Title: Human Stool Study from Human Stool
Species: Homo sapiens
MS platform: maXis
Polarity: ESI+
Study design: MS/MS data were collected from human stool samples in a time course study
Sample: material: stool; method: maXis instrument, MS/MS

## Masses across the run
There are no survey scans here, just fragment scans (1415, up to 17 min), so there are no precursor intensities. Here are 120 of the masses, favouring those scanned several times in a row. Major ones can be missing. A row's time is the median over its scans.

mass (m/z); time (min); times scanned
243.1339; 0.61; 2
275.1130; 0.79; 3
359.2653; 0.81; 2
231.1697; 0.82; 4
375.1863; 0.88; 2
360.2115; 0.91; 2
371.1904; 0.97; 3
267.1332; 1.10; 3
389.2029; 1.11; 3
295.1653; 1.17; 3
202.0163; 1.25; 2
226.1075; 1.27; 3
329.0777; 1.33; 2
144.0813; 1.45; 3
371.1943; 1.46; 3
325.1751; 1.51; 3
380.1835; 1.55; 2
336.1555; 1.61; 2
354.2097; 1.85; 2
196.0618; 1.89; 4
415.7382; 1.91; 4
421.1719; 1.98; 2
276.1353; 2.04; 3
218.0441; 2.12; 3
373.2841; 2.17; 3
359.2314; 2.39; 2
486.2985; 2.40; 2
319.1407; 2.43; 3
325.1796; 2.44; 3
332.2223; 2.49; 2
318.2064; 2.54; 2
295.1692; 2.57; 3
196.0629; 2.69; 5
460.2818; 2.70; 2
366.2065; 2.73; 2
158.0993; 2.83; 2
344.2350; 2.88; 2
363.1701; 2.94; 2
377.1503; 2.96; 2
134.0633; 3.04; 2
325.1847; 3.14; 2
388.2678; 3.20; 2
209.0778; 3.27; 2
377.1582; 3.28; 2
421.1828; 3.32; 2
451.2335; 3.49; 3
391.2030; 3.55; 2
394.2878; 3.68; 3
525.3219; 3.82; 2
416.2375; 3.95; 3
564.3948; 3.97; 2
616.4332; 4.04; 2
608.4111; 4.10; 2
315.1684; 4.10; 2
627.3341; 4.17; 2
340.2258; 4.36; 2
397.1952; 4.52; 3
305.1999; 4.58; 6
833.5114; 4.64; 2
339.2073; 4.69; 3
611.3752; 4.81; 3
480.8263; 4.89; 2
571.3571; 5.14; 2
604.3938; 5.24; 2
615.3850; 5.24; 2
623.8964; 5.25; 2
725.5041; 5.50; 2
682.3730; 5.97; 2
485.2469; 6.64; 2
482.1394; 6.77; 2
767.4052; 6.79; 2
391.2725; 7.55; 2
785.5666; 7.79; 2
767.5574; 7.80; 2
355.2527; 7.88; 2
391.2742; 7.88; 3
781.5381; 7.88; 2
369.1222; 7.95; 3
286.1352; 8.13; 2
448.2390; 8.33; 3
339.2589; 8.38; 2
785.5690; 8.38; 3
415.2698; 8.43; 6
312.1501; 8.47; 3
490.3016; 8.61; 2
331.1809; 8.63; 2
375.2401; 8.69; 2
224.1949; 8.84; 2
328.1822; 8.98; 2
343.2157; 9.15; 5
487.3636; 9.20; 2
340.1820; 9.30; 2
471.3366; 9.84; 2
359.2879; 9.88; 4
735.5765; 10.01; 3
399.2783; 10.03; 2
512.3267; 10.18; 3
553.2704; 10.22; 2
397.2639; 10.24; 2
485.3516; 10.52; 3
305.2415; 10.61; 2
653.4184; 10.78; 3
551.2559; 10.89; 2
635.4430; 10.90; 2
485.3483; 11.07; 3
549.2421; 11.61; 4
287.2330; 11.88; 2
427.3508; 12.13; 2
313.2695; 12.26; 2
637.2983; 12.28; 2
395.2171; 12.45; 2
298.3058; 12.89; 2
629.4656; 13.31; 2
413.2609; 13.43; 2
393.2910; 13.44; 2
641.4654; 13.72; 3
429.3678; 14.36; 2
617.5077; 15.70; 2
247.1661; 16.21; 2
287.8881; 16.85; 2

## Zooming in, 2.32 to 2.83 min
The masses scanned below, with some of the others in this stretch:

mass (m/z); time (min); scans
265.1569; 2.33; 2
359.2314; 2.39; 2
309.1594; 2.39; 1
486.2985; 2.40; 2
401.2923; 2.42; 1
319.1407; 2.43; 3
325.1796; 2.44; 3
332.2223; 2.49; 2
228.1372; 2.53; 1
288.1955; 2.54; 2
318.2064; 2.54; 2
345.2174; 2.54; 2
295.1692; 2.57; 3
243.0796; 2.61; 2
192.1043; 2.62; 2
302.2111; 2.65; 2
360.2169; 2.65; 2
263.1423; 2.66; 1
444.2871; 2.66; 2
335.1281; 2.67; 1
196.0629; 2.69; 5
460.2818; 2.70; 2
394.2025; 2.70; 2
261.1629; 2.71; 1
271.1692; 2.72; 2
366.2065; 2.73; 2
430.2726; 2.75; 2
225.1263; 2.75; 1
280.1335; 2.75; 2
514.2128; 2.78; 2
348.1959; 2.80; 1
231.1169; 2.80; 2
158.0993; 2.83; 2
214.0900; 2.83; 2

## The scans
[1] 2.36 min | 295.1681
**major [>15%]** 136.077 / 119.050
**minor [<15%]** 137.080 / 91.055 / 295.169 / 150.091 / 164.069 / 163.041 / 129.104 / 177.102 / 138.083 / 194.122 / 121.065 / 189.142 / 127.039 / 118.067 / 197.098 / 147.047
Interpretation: C15H23N2O4+; most likely C15H22N2O4 as [M+H]+. No structure assigned. This scan alone may not settle the call. Confidence 0.82.
Peak formulas, by exact mass:
295.169 precursor
177.102 C10H13N2O+ (loss of C5H10O3)
164.069 C9H10NO2+ (loss of C6H13NO2)
150.091 C9H12NO+ (loss of C6H11NO3)
136.077 C8H10NO+ (loss of C7H13NO3)
129.104 C6H13N2O+ (loss of C9H10O3)
119.050 C8H7O+ (loss of C7H16N2O3)
91.055 C7H7+

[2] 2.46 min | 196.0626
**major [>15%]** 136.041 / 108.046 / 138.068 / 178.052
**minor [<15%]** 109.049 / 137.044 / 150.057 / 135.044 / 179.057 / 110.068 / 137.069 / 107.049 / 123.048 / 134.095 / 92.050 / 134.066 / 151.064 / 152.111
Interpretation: Likely N-Acetyl Mesalazine, CC(=O)Nc1ccc(O)c(C(=O)O)c1 (C9H9NO4, [M+H]+). Confidence 0.80. Class: Benzene and substituted derivatives. This scan alone may not settle the call.
Peak formulas, by exact mass:
178.052 C9H8NO3+ (loss of H2O)
136.041 C7H6NO2+ (loss of C2H4O2)
135.044 C8H7O2+ (loss of CH3NO2)
107.049 C7H7O+ (loss of C2H3NO3)
92.050 C6H6N+ (loss of C3H4O4)
Chance of each structure for C9H9NO4 [M+H]+:
N-Acetyl Mesalazine, CC(=O)Nc1ccc(O)c(C(=O)O)c1: 0.80
not listed: 0.20

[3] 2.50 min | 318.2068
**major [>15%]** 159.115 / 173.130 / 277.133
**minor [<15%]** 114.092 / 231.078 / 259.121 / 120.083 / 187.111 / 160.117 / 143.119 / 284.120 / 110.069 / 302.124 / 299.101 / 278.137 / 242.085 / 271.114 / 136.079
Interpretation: Ion formula probably C19H28NO3+. Much of the strong signal is not assigned to this ion.

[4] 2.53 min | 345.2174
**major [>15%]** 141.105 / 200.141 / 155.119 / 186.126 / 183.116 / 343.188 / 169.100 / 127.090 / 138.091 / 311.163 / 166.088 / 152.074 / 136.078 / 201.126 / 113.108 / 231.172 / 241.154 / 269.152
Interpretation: C15H29N4O5+; most likely C15H28N4O5 as [M+H]+. No structure assigned. This scan alone may not settle the call. Confidence 0.76.
Peak formulas, by exact mass:
269.152 C13H21N2O4+ (loss of C2H8N2O)
241.154 C12H21N2O3+ (loss of C3H8N2O2)
231.172 C11H23N2O3+ (loss of C4H6N2O2)
200.141 C9H18N3O2+ (loss of C6H11NO3)
169.100 C13H13+
166.088 C9H12NO2+ (loss of C6H17N3O3)
155.119 C8H15N2O+ (loss of C7H14N2O4)
138.091 C8H12NO+
113.108 C6H13N2+

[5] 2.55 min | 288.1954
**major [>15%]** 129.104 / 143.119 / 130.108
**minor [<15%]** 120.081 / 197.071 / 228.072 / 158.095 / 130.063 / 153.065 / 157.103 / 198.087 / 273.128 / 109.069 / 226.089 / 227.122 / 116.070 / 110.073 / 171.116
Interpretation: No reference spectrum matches. Formula: undetermined. Fragments with one fitting formula: 129.104 C6H13N2O+, 116.070 C5H10NO2+.

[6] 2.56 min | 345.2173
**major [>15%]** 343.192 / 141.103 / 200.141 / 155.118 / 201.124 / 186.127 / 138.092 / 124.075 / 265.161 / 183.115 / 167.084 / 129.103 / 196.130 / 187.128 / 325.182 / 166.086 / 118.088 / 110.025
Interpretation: Ion formula probably C15H29N4O5+. This scan alone may not settle the call. Confidence 0.64.
Peak formulas, by exact mass:
201.124 C9H17N2O3+ (loss of C6H12N2O2)
196.130 C6H18N3O4+ (loss of C9H11NO)
186.127 C13H16N+
167.084 C13H11+
166.086 C9H12NO2+ (loss of C6H17N3O3)
155.118 C8H15N2O+ (loss of C7H14N2O4)
141.103 C7H13N2O+
138.092 C8H12NO+
129.103 C6H13N2O+
124.075 C7H10NO+
118.088 C5H12NO2+
110.025 C5H4NO2+

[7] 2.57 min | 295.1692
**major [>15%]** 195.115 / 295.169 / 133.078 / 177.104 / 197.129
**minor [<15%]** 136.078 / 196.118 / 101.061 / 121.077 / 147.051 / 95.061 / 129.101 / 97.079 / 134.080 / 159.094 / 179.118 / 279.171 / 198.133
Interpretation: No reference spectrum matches. Candidate ion formulas, none certain: C12H27N2O4S+ 0.12.

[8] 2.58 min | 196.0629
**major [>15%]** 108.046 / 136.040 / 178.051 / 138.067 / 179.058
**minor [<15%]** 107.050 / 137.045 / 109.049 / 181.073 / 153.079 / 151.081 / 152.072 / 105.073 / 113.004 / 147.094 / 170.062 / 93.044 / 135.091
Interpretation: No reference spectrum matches. Formula: undetermined. Precursor loses CO2 to 152.072, C2H4O2 to 136.040.

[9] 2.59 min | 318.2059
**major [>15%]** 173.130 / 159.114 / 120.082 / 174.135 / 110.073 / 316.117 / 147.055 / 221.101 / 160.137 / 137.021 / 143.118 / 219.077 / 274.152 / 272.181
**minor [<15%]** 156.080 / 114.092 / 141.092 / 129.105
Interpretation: Ion formula probably C19H28NO3+. Much of the strong signal is not assigned to this ion.

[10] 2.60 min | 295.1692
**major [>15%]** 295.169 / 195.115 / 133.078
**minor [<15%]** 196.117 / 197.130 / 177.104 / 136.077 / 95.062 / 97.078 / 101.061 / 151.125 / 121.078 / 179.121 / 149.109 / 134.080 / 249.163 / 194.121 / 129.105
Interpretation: Ion formula probably C15H23N2O4+. Confidence 0.61.
Peak formulas, by exact mass:
197.130 C10H17N2O2+ (loss of C5H6O2)
195.115 C10H15N2O2+ (loss of C5H8O2)
177.104 C10H13N2O+ (loss of C5H10O3)
136.077 C8H10NO+ (loss of C7H13NO3)
133.078 C8H9N2+ (loss of C7H14O4)
121.078 C7H9N2+ (loss of C8H14O4)
101.061 C5H9O2+ (loss of C10H14N2O2)
97.078 C5H9N2+ (loss of C10H14O4)
95.062 C5H7N2+

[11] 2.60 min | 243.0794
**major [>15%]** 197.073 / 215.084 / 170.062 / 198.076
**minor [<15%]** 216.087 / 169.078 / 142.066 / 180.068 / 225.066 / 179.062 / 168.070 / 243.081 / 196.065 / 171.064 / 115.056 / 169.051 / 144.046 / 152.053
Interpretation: Probably not a sample metabolite as such: calcium adduct ion, CaC10H16N2ONa+. Confidence 0.69.

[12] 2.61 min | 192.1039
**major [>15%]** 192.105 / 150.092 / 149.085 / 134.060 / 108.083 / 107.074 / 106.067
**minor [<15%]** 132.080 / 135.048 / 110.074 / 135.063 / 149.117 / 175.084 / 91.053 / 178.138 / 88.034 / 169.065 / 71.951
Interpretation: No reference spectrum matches. Candidate ion formulas, none certain: C11H14NO2+ 0.76. Top candidate: [M+H]+ of C11H13NO2. If C11H14NO2+: fragment formulas: 150.092 C9H12NO+, 134.060 C8H8NO+, 132.080 C9H10N+, 106.067 C7H8N+, 91.053 C7H7+. Precursor loses C2H2O to 150.092.

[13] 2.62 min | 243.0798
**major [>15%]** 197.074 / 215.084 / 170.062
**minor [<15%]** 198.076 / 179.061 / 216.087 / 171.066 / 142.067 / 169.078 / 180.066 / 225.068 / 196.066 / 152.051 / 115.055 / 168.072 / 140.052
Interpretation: Probably not a sample metabolite as such: calcium adduct ion, CaC10H16N2ONa+. Confidence 0.69.

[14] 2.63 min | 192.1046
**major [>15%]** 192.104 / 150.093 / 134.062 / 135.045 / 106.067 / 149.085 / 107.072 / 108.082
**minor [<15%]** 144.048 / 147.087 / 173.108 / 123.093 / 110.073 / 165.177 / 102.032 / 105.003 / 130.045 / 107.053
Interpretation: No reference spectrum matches. Formula: undetermined. Precursor loses C2H2O to 150.093. Fragments with one fitting formula: 108.082 C7H10N+.

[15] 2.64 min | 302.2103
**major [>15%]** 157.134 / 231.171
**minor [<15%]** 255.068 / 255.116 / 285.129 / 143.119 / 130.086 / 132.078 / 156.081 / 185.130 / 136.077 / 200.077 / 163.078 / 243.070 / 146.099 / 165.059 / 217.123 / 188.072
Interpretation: Ion formula probably C14H28N3O4+. This scan alone may not settle the call. Confidence 0.57.
Peak formulas, by exact mass:
231.171 C11H23N2O3+ (loss of C3H5NO)
185.130 C9H17N2O2+ (loss of C5H11NO2)
157.134 C8H17N2O+ (loss of C6H11NO3)
156.081 C11H10N+
143.119 C7H15N2O+ (loss of C7H13NO3)
136.077 C8H10NO+
130.086 C6H12NO2+ (loss of C8H16N2O2)
Chance of each structure for C14H27N3O4 [M+H]+:
Val-Ala-Ile, CCC(C)C(NC(=O)C(C)NC(=O)C(N)C(C)C)C(=O)O: 0.12
Gly-Ile-Ile, CCC(C)C(NC(=O)C(NC(=O)CN)C(C)CC)C(=O)O: 0.03
Ala-Val-Ile, CCC(C)C(NC(=O)C(NC(=O)C(C)N)C(C)C)C(=O)O: 0.03
not listed: 0.82

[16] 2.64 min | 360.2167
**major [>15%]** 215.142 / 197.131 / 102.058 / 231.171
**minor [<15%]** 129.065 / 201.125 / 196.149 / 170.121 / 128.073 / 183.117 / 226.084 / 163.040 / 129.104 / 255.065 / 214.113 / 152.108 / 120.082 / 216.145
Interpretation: C16H30N3O6+; most likely C16H29N3O6 as [M+H]+. No structure assigned. This scan alone may not settle the call. Confidence 0.77.
Peak formulas, by exact mass:
231.171 C11H23N2O3+ (loss of C5H7NO3)
197.131 C15H17+
183.117 C14H15+
163.040 C9H7O3+
152.108 C9H14NO+
129.104 C6H13N2O+
129.065 C5H9N2O2+
120.082 C8H10N+

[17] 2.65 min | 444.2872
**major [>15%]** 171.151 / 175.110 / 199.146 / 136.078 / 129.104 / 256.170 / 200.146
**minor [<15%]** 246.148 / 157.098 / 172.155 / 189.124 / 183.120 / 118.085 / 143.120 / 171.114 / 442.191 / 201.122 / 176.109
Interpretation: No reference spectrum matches. Formula: undetermined. Fragments with one fitting formula: 143.120 C7H15N2O+, 118.085 C5H12NO2+.

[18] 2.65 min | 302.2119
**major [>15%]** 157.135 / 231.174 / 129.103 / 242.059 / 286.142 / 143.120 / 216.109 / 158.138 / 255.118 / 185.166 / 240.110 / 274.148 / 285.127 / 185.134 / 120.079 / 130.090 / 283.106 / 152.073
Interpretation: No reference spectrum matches. Formula: undetermined. Fragments with one fitting formula: 157.135 C8H17N2O+.

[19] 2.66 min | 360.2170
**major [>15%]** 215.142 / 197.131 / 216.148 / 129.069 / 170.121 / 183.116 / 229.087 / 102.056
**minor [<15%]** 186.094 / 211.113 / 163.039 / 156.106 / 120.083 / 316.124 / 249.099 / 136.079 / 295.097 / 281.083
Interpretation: C16H30N3O6+; most likely C16H29N3O6 as [M+H]+. No structure assigned. This scan alone may not settle the call. Confidence 0.70.
Peak formulas, by exact mass:
215.142 C15H19O+
211.113 C15H15O+
183.116 C14H15+
163.039 C9H7O3+
129.069 C10H9+
120.083 C8H10N+
102.056 C4H8NO2+

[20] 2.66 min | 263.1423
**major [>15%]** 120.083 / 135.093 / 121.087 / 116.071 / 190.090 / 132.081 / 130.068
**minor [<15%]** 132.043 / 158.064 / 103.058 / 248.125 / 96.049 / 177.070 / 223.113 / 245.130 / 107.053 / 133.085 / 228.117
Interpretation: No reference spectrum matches. Candidate ion formulas, none certain: C11H23N2O3S+ 0.81. Top candidate: [M+H]+ of C11H22N2O3S. If C11H23N2O3S+: assigned product ions: 245.130 C11H21N2O2S+, 223.113 C8H19N2O3S+, 190.090 C8H16NO2S+, 177.070 C6H13N2O2S+, 158.064 C7H12NOS+, 135.093 C8H11N2+, 132.081 C9H10N+, 132.043 C8H6NO+, 130.068 C6H12NS+, 116.071 C5H10NO2+, 107.053 C4H11OS+, 103.058 C5H11S+. Precursor loses H2O to 245.130.

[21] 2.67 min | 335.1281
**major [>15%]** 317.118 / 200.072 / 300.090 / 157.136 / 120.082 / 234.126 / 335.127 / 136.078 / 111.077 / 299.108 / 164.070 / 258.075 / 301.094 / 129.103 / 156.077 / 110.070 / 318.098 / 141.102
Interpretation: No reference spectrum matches. Formula: undetermined. Precursor loses H2O to 317.118, H2O + NH3 to 300.090, 2 H2O to 299.108.

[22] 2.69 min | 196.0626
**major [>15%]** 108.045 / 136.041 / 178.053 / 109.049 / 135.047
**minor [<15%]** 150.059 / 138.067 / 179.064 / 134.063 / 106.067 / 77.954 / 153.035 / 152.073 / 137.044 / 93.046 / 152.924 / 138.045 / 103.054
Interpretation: Likely N-Acetyl Mesalazine, CC(=O)Nc1ccc(O)c(C(=O)O)c1 (C9H9NO4, [M+H]+). Confidence 0.79. Class: Benzene and substituted derivatives. This scan alone may not settle the call.
Peak formulas, by exact mass:
136.041 C7H6NO2+ (loss of C2H4O2)
108.045 C6H6NO+ (loss of C3H4O3)
106.067 C7H8N+ (loss of C2H2O4)
103.054 C8H7+ (loss of CH3NO4)
Chance of each structure for C9H9NO4 [M+H]+:
N-Acetyl Mesalazine, CC(=O)Nc1ccc(O)c(C(=O)O)c1: 0.79
not listed: 0.21

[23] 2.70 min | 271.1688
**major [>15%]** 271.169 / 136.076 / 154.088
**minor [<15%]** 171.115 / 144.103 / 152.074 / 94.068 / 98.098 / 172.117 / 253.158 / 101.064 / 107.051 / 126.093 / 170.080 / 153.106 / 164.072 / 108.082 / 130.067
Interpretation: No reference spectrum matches. Formula: undetermined. Precursor loses H2O to 253.158. Fragments with one fitting formula: 126.093 C7H12NO+, 108.082 C7H10N+, 98.098 C6H12N+.

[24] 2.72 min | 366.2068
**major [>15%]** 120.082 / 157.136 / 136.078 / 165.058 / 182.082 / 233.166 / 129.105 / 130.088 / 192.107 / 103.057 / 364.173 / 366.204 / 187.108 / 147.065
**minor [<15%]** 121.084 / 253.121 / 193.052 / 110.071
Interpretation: Ion formula probably C14H33NNaO8+. Another ion of the same compound would help confirm this.

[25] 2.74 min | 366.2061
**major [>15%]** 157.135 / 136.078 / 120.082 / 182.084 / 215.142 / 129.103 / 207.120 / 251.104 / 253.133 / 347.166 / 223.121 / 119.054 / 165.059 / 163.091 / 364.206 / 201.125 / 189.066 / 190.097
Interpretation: Ion formula probably C18H28N3O5+. This scan alone may not settle the call. Confidence 0.69.
Peak formulas, by exact mass:
253.133 C16H17N2O+
223.121 C15H15N2+
190.097 C10H12N3O+ (loss of C8H16O4)
189.066 C10H9N2O2+ (loss of C8H19NO3)
157.135 C8H17N2O+
129.103 C6H13N2O+
120.082 C8H10N+
Chance of each structure for C18H27N3O5 [M+H]+:
Phe-Ser-Leu, CC(C)CC(NC(=O)C(CO)NC(=O)C(N)Cc1ccccc1)C(=O)O: 0.10
Phe-Ser-Ile, CCC(C)C(NC(=O)C(CO)NC(=O)C(N)Cc1ccccc1)C(=O)O: 0.08
Phe-Leu-Ser, CC(C)CC(NC(=O)C(N)Cc1ccccc1)C(=O)NC(CO)C(=O)O: 0.08
Ser-Phe-Ile, CCC(C)C(NC(=O)C(Cc1ccccc1)NC(=O)C(N)CO)C(=O)O: 0.04
Phe-Ile-Ser, CCC(C)C(NC(=O)C(N)Cc1ccccc1)C(=O)NC(CO)C(=O)O: 0.03
not listed: 0.67

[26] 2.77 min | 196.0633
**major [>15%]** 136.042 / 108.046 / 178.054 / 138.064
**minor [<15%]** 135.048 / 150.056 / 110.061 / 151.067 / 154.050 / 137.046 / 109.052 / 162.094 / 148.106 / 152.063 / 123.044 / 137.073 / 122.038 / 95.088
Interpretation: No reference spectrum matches. Candidate ion formulas, none certain: C6H14NO4S+ 0.43. Precursor loses H2O to 178.054, C2H4O2 to 136.042.

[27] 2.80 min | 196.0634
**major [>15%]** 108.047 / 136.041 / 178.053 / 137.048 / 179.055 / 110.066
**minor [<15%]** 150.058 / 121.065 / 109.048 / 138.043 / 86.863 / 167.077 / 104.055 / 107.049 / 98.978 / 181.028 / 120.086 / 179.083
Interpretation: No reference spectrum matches. Formula: undetermined. Precursor loses H2O to 178.053, CH2O2 to 150.058.

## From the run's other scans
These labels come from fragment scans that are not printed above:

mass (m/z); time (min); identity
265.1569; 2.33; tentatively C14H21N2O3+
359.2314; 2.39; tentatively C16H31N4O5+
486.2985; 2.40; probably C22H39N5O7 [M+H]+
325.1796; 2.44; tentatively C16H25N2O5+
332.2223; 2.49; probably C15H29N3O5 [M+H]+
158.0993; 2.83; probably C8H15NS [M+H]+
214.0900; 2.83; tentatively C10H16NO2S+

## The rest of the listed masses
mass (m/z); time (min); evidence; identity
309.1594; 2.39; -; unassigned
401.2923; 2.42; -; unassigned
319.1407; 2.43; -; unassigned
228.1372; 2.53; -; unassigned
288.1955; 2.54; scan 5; unassigned
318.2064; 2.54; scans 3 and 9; tentatively C19H28NO3+ (the spectrum may be mixed)
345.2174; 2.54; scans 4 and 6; probably C15H28N4O5 [M+H]+
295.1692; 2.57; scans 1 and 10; probably C15H22N2O4 [M+H]+
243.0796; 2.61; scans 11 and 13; probably a calcium adduct ion
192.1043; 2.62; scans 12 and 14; unassigned
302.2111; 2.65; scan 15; tentatively C14H28N3O4+
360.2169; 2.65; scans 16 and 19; probably C16H29N3O6 [M+H]+
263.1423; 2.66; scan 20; unassigned
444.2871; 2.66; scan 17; unassigned
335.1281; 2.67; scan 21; unassigned
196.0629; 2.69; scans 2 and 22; likely N-Acetyl Mesalazine, C9H9NO4 [M+H]+
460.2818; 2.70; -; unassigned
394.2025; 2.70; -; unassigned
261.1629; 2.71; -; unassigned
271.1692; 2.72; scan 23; unassigned
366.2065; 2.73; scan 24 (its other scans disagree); tentatively C14H33NNaO8+
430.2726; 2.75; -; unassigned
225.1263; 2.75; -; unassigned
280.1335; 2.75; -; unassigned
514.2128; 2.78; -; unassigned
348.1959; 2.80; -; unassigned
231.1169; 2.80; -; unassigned